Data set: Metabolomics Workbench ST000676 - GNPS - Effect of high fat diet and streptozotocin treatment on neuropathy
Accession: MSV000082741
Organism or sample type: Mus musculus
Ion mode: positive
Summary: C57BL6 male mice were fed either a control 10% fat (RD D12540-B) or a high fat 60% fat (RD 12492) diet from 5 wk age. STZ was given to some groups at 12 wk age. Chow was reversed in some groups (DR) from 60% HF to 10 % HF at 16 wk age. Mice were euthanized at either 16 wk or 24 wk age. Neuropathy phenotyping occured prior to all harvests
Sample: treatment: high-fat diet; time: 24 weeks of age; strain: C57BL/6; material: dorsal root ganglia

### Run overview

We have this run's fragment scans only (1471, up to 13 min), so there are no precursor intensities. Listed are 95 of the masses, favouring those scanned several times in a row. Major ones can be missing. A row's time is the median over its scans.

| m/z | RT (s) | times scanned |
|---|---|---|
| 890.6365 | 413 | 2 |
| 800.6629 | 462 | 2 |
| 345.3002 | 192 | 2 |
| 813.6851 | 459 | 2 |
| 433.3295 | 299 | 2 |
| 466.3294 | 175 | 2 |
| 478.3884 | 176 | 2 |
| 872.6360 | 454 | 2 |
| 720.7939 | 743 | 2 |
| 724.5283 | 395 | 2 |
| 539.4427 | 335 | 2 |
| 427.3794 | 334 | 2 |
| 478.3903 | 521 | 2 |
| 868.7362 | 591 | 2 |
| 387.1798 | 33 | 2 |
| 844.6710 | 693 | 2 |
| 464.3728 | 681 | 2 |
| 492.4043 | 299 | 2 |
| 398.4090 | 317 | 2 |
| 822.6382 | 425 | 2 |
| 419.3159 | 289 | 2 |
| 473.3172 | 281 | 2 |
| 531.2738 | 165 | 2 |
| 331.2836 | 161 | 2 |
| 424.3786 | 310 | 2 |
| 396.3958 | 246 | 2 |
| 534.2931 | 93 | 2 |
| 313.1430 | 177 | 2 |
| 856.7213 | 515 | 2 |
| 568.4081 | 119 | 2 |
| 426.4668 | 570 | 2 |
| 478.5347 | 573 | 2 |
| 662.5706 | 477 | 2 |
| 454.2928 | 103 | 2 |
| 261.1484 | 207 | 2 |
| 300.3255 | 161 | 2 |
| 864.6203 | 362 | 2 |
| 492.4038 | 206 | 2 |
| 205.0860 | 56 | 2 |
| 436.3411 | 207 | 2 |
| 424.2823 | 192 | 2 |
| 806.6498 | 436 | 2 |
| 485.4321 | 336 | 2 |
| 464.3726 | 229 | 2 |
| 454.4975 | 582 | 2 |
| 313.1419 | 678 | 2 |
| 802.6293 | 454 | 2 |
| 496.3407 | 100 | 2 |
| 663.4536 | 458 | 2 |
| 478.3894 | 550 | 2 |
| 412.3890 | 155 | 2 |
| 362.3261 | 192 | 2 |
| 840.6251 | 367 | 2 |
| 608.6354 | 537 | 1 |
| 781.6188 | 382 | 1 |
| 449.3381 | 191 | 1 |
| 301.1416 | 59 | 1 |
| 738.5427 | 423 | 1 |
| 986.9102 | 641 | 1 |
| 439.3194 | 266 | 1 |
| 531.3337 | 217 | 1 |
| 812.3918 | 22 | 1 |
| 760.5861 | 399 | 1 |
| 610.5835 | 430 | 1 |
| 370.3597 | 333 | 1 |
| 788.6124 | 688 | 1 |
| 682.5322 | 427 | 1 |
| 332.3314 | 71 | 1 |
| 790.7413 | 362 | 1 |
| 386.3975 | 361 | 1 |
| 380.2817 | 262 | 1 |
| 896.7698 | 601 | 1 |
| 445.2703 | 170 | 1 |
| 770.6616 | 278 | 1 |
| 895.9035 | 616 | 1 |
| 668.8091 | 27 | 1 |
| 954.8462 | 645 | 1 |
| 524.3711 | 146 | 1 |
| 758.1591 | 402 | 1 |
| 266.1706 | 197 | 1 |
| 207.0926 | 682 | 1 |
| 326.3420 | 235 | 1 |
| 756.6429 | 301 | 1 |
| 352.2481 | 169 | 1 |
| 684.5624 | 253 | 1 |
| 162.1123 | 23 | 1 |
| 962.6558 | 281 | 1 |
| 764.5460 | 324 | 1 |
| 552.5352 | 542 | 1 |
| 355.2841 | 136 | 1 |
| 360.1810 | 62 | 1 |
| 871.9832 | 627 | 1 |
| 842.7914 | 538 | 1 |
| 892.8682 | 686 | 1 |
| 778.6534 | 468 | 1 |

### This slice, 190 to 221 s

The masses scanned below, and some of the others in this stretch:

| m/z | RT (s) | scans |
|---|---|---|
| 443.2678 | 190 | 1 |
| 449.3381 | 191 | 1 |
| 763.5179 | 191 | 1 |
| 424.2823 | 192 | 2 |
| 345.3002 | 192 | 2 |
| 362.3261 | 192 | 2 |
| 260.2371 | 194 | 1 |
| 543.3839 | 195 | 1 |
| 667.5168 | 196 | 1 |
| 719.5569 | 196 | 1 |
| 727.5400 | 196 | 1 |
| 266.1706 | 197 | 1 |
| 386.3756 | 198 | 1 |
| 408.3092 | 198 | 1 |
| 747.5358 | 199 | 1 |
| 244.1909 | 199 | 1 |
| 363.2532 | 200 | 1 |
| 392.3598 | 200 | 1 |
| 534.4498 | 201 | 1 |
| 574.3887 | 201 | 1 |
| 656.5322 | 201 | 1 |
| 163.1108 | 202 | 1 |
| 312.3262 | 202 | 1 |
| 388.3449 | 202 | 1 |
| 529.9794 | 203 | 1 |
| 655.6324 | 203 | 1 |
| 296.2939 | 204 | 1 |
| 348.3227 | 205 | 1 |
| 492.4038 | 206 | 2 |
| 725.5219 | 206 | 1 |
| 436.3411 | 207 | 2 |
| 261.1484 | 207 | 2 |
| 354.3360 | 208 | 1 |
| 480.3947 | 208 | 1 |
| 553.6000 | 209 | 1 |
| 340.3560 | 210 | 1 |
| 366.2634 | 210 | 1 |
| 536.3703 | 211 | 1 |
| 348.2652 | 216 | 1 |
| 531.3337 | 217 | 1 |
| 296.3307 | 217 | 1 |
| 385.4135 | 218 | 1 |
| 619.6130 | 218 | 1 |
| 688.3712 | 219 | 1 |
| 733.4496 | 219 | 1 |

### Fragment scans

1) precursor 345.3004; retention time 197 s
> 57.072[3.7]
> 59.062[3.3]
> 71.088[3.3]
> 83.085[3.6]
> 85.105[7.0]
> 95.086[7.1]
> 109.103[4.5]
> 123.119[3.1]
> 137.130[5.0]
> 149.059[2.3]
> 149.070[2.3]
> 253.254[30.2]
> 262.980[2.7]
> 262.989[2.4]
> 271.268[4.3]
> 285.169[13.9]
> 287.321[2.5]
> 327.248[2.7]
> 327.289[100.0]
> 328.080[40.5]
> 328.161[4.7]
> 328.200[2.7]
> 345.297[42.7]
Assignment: Tentatively the lipid MG 17:0 (C20H40O4, [M+H]+). Estimated probability 0.53.
Annotated peaks:
- 345.297: precursor
- 327.289: C20H39O3+ loss of H2O
- 253.254: C17H33O+ loss of C3H8O3
- 95.086: C7H11+

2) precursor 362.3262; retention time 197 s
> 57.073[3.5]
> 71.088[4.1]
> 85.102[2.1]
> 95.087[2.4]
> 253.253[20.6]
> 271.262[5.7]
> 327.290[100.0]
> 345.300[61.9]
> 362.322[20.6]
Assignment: Appears at about the same time as scan 1, and together they fit one molecule, C20H40O4, as [M+H]+ there and [M+NH4]+ here. Likely the lipid MG 17:0 (C20H40O4, [M+NH4]+). Estimated probability 0.83.
Annotated peaks:
- 345.300: C20H41O4+ loss of NH3
- 327.290: C20H39O3+ loss of H2O + NH3
- 271.262: C17H35O2+ loss of C3H9NO2
- 253.253: C17H33O+

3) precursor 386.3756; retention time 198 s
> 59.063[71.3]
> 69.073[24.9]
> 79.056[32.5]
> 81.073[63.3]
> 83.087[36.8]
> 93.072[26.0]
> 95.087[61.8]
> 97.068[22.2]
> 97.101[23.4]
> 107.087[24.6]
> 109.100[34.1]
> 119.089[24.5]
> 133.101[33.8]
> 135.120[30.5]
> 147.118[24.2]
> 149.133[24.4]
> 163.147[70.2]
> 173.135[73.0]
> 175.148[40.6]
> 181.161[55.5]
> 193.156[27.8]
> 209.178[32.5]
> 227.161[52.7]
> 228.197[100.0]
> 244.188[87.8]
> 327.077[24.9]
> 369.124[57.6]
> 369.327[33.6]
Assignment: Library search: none. No formula scored well. By mass alone: 149.133 C11H17+, 147.118 C11H15+, 133.101 C10H13+, 97.101 C7H13+.

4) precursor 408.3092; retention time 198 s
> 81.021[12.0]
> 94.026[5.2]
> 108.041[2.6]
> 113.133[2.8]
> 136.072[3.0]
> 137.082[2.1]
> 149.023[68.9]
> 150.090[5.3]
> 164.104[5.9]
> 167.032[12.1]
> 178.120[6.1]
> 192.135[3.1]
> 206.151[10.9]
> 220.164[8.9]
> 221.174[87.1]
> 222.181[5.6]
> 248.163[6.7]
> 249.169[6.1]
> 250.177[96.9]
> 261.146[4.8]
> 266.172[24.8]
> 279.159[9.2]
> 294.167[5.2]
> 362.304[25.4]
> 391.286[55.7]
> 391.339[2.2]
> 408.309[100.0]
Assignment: Composition C24H42NO4+; not identified further. This scan alone may not settle the call. Estimated probability 0.96.
Annotated peaks:
- 408.309: precursor
- 391.286: C24H39O4+ loss of NH3
- 362.304: C23H40NO2+ loss of CH2O2
- 279.159: C16H23O4+ loss of C8H19N
- 248.163: C15H22NO2+ loss of C9H20O2
- 221.174: C11H25O4+ loss of C13H17N
- 149.023: C8H5O3+

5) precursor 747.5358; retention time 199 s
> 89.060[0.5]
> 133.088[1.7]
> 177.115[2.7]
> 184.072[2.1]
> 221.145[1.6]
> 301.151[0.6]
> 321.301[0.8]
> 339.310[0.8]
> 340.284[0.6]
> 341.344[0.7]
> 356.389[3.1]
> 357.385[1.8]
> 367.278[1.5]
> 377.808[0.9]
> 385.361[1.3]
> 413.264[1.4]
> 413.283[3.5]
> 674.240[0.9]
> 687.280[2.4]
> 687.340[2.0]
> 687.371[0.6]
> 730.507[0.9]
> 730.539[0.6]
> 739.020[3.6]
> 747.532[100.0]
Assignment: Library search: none. No formula scored well. Neutral losses: NH3 to 730.507. By mass alone: 89.060 C4H9O2+.

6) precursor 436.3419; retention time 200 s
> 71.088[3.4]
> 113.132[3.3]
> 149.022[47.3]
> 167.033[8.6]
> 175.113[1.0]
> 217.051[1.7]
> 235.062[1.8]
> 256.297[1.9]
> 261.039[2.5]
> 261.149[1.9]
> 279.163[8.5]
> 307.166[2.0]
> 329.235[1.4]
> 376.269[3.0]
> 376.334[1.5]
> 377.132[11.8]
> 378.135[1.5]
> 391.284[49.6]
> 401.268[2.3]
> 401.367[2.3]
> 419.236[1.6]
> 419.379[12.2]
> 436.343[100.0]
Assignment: Ion formula probably C26H46NO4+. This scan alone may not settle the call. Estimated probability 0.70.
Chance of each structure for C26H42O4 [M+NH4]+:
- Dinonyl phthalate, CCCCCCCCCOC(=O)c1ccccc1C(=O)OCCCCCCCCC: 0.08
- Octyl decyl phthalate, CCCCCCCCCCOC(=O)c1ccccc1C(=O)OCCCCCCCC: 0.04
- 2-octadecoxycarbonylbenzoic acid, CCCCCCCCCCCCCCCCCCOC(=O)c1ccccc1C(=O)O: 0.03
- other: 0.85
Annotated peaks:
- 436.343: precursor
- 391.284: C24H39O4+ loss of C2H7N
- 167.033: C8H7O4+
- 149.022: C8H5O3+
- 113.132: C8H17+

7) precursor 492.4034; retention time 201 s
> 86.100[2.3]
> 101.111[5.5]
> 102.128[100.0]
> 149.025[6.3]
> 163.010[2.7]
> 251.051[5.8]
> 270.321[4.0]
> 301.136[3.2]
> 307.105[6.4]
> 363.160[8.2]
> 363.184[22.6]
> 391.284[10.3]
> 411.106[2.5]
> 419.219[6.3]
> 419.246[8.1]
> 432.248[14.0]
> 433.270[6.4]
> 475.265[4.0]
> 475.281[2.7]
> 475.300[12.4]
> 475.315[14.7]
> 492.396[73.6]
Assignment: Ion formula probably C30H54NO4+. This scan alone may not settle the call. Estimated probability 0.80.
Annotated peaks:
- 391.284: C24H39O4+ loss of C6H15N

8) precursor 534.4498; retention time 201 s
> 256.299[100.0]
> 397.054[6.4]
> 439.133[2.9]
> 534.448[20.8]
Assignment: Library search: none. Ranked ion formulas (unconfirmed): C33H60NO4+ 0.38.

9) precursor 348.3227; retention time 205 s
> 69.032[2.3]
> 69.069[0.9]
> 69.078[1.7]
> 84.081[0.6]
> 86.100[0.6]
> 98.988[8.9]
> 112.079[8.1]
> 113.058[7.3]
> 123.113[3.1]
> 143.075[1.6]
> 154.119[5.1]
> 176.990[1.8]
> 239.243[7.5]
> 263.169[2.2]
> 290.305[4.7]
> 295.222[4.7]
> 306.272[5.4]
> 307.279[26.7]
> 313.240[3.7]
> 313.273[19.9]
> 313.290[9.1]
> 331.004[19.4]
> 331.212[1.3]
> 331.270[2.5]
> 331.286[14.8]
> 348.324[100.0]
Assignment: Composition C21H43NNaO+; not identified further. Another ion of the same compound would help confirm this.

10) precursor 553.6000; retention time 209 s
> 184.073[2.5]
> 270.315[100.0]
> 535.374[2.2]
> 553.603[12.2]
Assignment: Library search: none. Ranked ion formulas (unconfirmed): C36H77N2O+ 0.15.

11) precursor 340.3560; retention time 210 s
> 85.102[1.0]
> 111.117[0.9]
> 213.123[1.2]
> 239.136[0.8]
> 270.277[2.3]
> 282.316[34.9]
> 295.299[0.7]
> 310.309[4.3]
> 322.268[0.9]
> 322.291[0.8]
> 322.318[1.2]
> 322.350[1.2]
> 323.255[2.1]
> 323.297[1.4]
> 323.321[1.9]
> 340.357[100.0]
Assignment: Ion formula probably C22H46NO+. This scan alone may not settle the call. Estimated probability 0.74.
Annotated peaks:
- 340.357: precursor
- 310.309: C20H40NO+ loss of C2H6
- 282.316: C19H40N+ loss of C3H6O
- 270.277: C17H36NO+ loss of C5H10

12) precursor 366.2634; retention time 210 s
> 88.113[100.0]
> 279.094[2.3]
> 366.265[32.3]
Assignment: Ion formula probably C21H36NO4+. This scan alone may not settle the call. Estimated probability 0.84.
Annotated peaks:
- 366.265: precursor
- 88.113: C5H14N+

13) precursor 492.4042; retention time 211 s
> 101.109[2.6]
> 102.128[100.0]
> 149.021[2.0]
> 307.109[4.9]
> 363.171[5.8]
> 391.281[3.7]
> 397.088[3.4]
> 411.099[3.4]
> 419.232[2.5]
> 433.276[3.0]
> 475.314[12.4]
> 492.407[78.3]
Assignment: Ion formula probably C30H54NO4+. This scan alone may not settle the call. Estimated probability 0.80.

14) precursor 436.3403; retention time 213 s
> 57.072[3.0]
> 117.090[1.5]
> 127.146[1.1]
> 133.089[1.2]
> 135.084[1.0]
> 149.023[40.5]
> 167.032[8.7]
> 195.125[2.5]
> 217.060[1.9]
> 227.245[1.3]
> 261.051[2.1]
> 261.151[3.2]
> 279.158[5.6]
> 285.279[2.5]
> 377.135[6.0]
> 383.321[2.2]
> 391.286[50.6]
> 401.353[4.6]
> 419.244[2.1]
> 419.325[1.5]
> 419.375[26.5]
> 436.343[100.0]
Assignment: Ion formula probably C26H46NO4+. This scan alone may not settle the call. Estimated probability 0.83.
Chance of each structure for C26H42O4 [M+NH4]+:
- Diisononyl phthalate, CC(C)CCCCCCOC(=O)c1ccccc1C(=O)OCCCCCCC(C)C: 0.28
- Dinonyl phthalate, CCCCCCCCCOC(=O)c1ccccc1C(=O)OCCCCCCCCC: 0.07
- 2-octadecoxycarbonylbenzoic acid, CCCCCCCCCCCCCCCCCCOC(=O)c1ccccc1C(=O)O: 0.07
- Octyl decyl phthalate, CCCCCCCCCCOC(=O)c1ccccc1C(=O)OCCCCCCCC: 0.05
- other: 0.53
Annotated peaks:
- 436.343: precursor
- 391.286: C24H39O4+ loss of C2H7N
- 285.279: C18H37O2+ loss of C8H9NO2
- 279.158: C16H23O4+ loss of C10H23N
- 149.023: C8H5O3+

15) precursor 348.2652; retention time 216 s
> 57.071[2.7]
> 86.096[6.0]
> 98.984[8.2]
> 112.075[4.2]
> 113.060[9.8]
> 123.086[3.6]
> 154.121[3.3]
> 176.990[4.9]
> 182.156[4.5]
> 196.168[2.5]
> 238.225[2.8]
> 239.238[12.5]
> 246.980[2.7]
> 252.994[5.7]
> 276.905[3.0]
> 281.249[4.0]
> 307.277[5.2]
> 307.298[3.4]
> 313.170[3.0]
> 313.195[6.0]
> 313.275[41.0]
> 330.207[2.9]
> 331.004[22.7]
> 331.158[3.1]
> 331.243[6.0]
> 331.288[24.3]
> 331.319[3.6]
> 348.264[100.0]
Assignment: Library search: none. No formula scored well. By mass alone: 86.096 C5H12N+, 57.071 C4H9+.

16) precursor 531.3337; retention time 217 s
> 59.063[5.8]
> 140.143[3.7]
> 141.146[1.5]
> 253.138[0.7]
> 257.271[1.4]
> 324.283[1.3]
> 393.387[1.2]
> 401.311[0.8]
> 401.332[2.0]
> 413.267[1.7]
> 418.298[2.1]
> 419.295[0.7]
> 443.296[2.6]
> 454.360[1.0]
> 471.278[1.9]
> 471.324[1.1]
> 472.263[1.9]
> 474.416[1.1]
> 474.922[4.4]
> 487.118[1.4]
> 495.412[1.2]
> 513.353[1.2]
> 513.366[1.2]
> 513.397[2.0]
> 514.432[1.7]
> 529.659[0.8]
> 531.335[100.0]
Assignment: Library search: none. No formula scored well. Neutral losses: C3H9N to 472.263. By mass alone: 140.143 C9H18N+.

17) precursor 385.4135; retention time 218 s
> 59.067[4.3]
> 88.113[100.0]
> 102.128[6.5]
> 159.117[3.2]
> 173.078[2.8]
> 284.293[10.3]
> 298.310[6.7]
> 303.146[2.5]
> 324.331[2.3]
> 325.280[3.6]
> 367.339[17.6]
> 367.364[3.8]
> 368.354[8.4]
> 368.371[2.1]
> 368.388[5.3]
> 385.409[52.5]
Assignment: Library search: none. Ranked ion formulas (unconfirmed): C24H53N2O+ 0.76. If right, neutral C24H52N2O, [M+H]+. If C24H53N2O+: assigned ions: 368.388 C24H50NO+, 298.310 C19H40NO+, 284.293 C18H38NO+, 102.128 C6H16N+, 88.113 C5H14N+.

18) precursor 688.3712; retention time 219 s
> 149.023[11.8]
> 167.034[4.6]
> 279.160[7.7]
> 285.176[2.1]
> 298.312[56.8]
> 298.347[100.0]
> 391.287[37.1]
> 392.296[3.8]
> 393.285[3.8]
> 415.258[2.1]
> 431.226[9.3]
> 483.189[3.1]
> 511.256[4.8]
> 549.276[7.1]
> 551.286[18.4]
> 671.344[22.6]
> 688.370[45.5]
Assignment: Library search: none. No formula scored well. Neutral losses: NH3 to 671.344.

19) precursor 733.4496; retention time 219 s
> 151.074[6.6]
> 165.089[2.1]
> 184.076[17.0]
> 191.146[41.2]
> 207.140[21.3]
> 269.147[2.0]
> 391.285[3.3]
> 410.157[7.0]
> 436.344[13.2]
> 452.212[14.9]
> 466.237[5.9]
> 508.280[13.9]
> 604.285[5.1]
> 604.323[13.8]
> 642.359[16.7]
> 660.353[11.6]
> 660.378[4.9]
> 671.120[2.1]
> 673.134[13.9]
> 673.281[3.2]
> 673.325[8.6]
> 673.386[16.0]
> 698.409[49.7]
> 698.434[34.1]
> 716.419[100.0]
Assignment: Ion formula probably C42H61N4O7+.

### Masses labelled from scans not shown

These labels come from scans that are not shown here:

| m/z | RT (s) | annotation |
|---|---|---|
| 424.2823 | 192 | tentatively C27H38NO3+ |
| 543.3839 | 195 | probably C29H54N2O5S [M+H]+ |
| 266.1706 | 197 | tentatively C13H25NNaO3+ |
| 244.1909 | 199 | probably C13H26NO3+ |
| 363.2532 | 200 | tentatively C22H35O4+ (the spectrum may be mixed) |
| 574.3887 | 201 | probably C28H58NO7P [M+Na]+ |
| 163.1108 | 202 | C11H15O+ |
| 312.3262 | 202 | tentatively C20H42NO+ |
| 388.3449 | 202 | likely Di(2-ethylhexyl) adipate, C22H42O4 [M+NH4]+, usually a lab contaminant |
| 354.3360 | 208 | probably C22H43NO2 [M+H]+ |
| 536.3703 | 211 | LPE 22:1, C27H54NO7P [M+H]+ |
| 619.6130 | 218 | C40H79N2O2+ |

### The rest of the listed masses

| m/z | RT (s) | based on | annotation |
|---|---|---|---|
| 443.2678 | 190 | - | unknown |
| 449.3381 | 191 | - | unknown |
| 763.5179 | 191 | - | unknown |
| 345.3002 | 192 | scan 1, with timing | probably [M+H]+ of the molecule that gives 362.3261 (likely MG 17:0) |
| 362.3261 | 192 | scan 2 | likely MG 17:0, C20H40O4 [M+NH4]+ |
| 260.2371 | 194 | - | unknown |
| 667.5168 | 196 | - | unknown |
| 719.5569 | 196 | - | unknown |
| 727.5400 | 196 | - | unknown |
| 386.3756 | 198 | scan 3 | unknown |
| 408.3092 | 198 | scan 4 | probably C24H42NO4+ |
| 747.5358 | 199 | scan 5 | unknown |
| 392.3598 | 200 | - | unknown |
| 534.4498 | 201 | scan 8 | unknown |
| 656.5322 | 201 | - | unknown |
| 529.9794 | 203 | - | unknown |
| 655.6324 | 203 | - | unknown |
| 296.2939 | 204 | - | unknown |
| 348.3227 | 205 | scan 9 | probably C21H43NNaO+ |
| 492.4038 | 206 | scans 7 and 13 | tentatively C30H54NO4+ |
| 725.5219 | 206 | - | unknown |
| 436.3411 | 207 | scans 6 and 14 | tentatively C26H46NO4+ |
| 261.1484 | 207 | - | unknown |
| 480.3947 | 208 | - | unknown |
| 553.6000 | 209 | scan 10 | unknown |
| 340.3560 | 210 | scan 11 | tentatively C22H46NO+ |
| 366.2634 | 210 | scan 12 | tentatively C21H36NO4+ |
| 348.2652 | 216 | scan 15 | unknown |
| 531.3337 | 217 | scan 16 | unknown |
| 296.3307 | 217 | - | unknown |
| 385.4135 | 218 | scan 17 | unknown |
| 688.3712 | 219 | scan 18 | unknown |
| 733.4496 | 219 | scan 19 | tentatively C42H61N4O7+ |

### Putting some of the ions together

- At 192 s, 2 masses probably come from one molecule, likely MG 17:0 (C20H40O4): 362.3261 [M+NH4]+ and 345.3002 [M+H]+.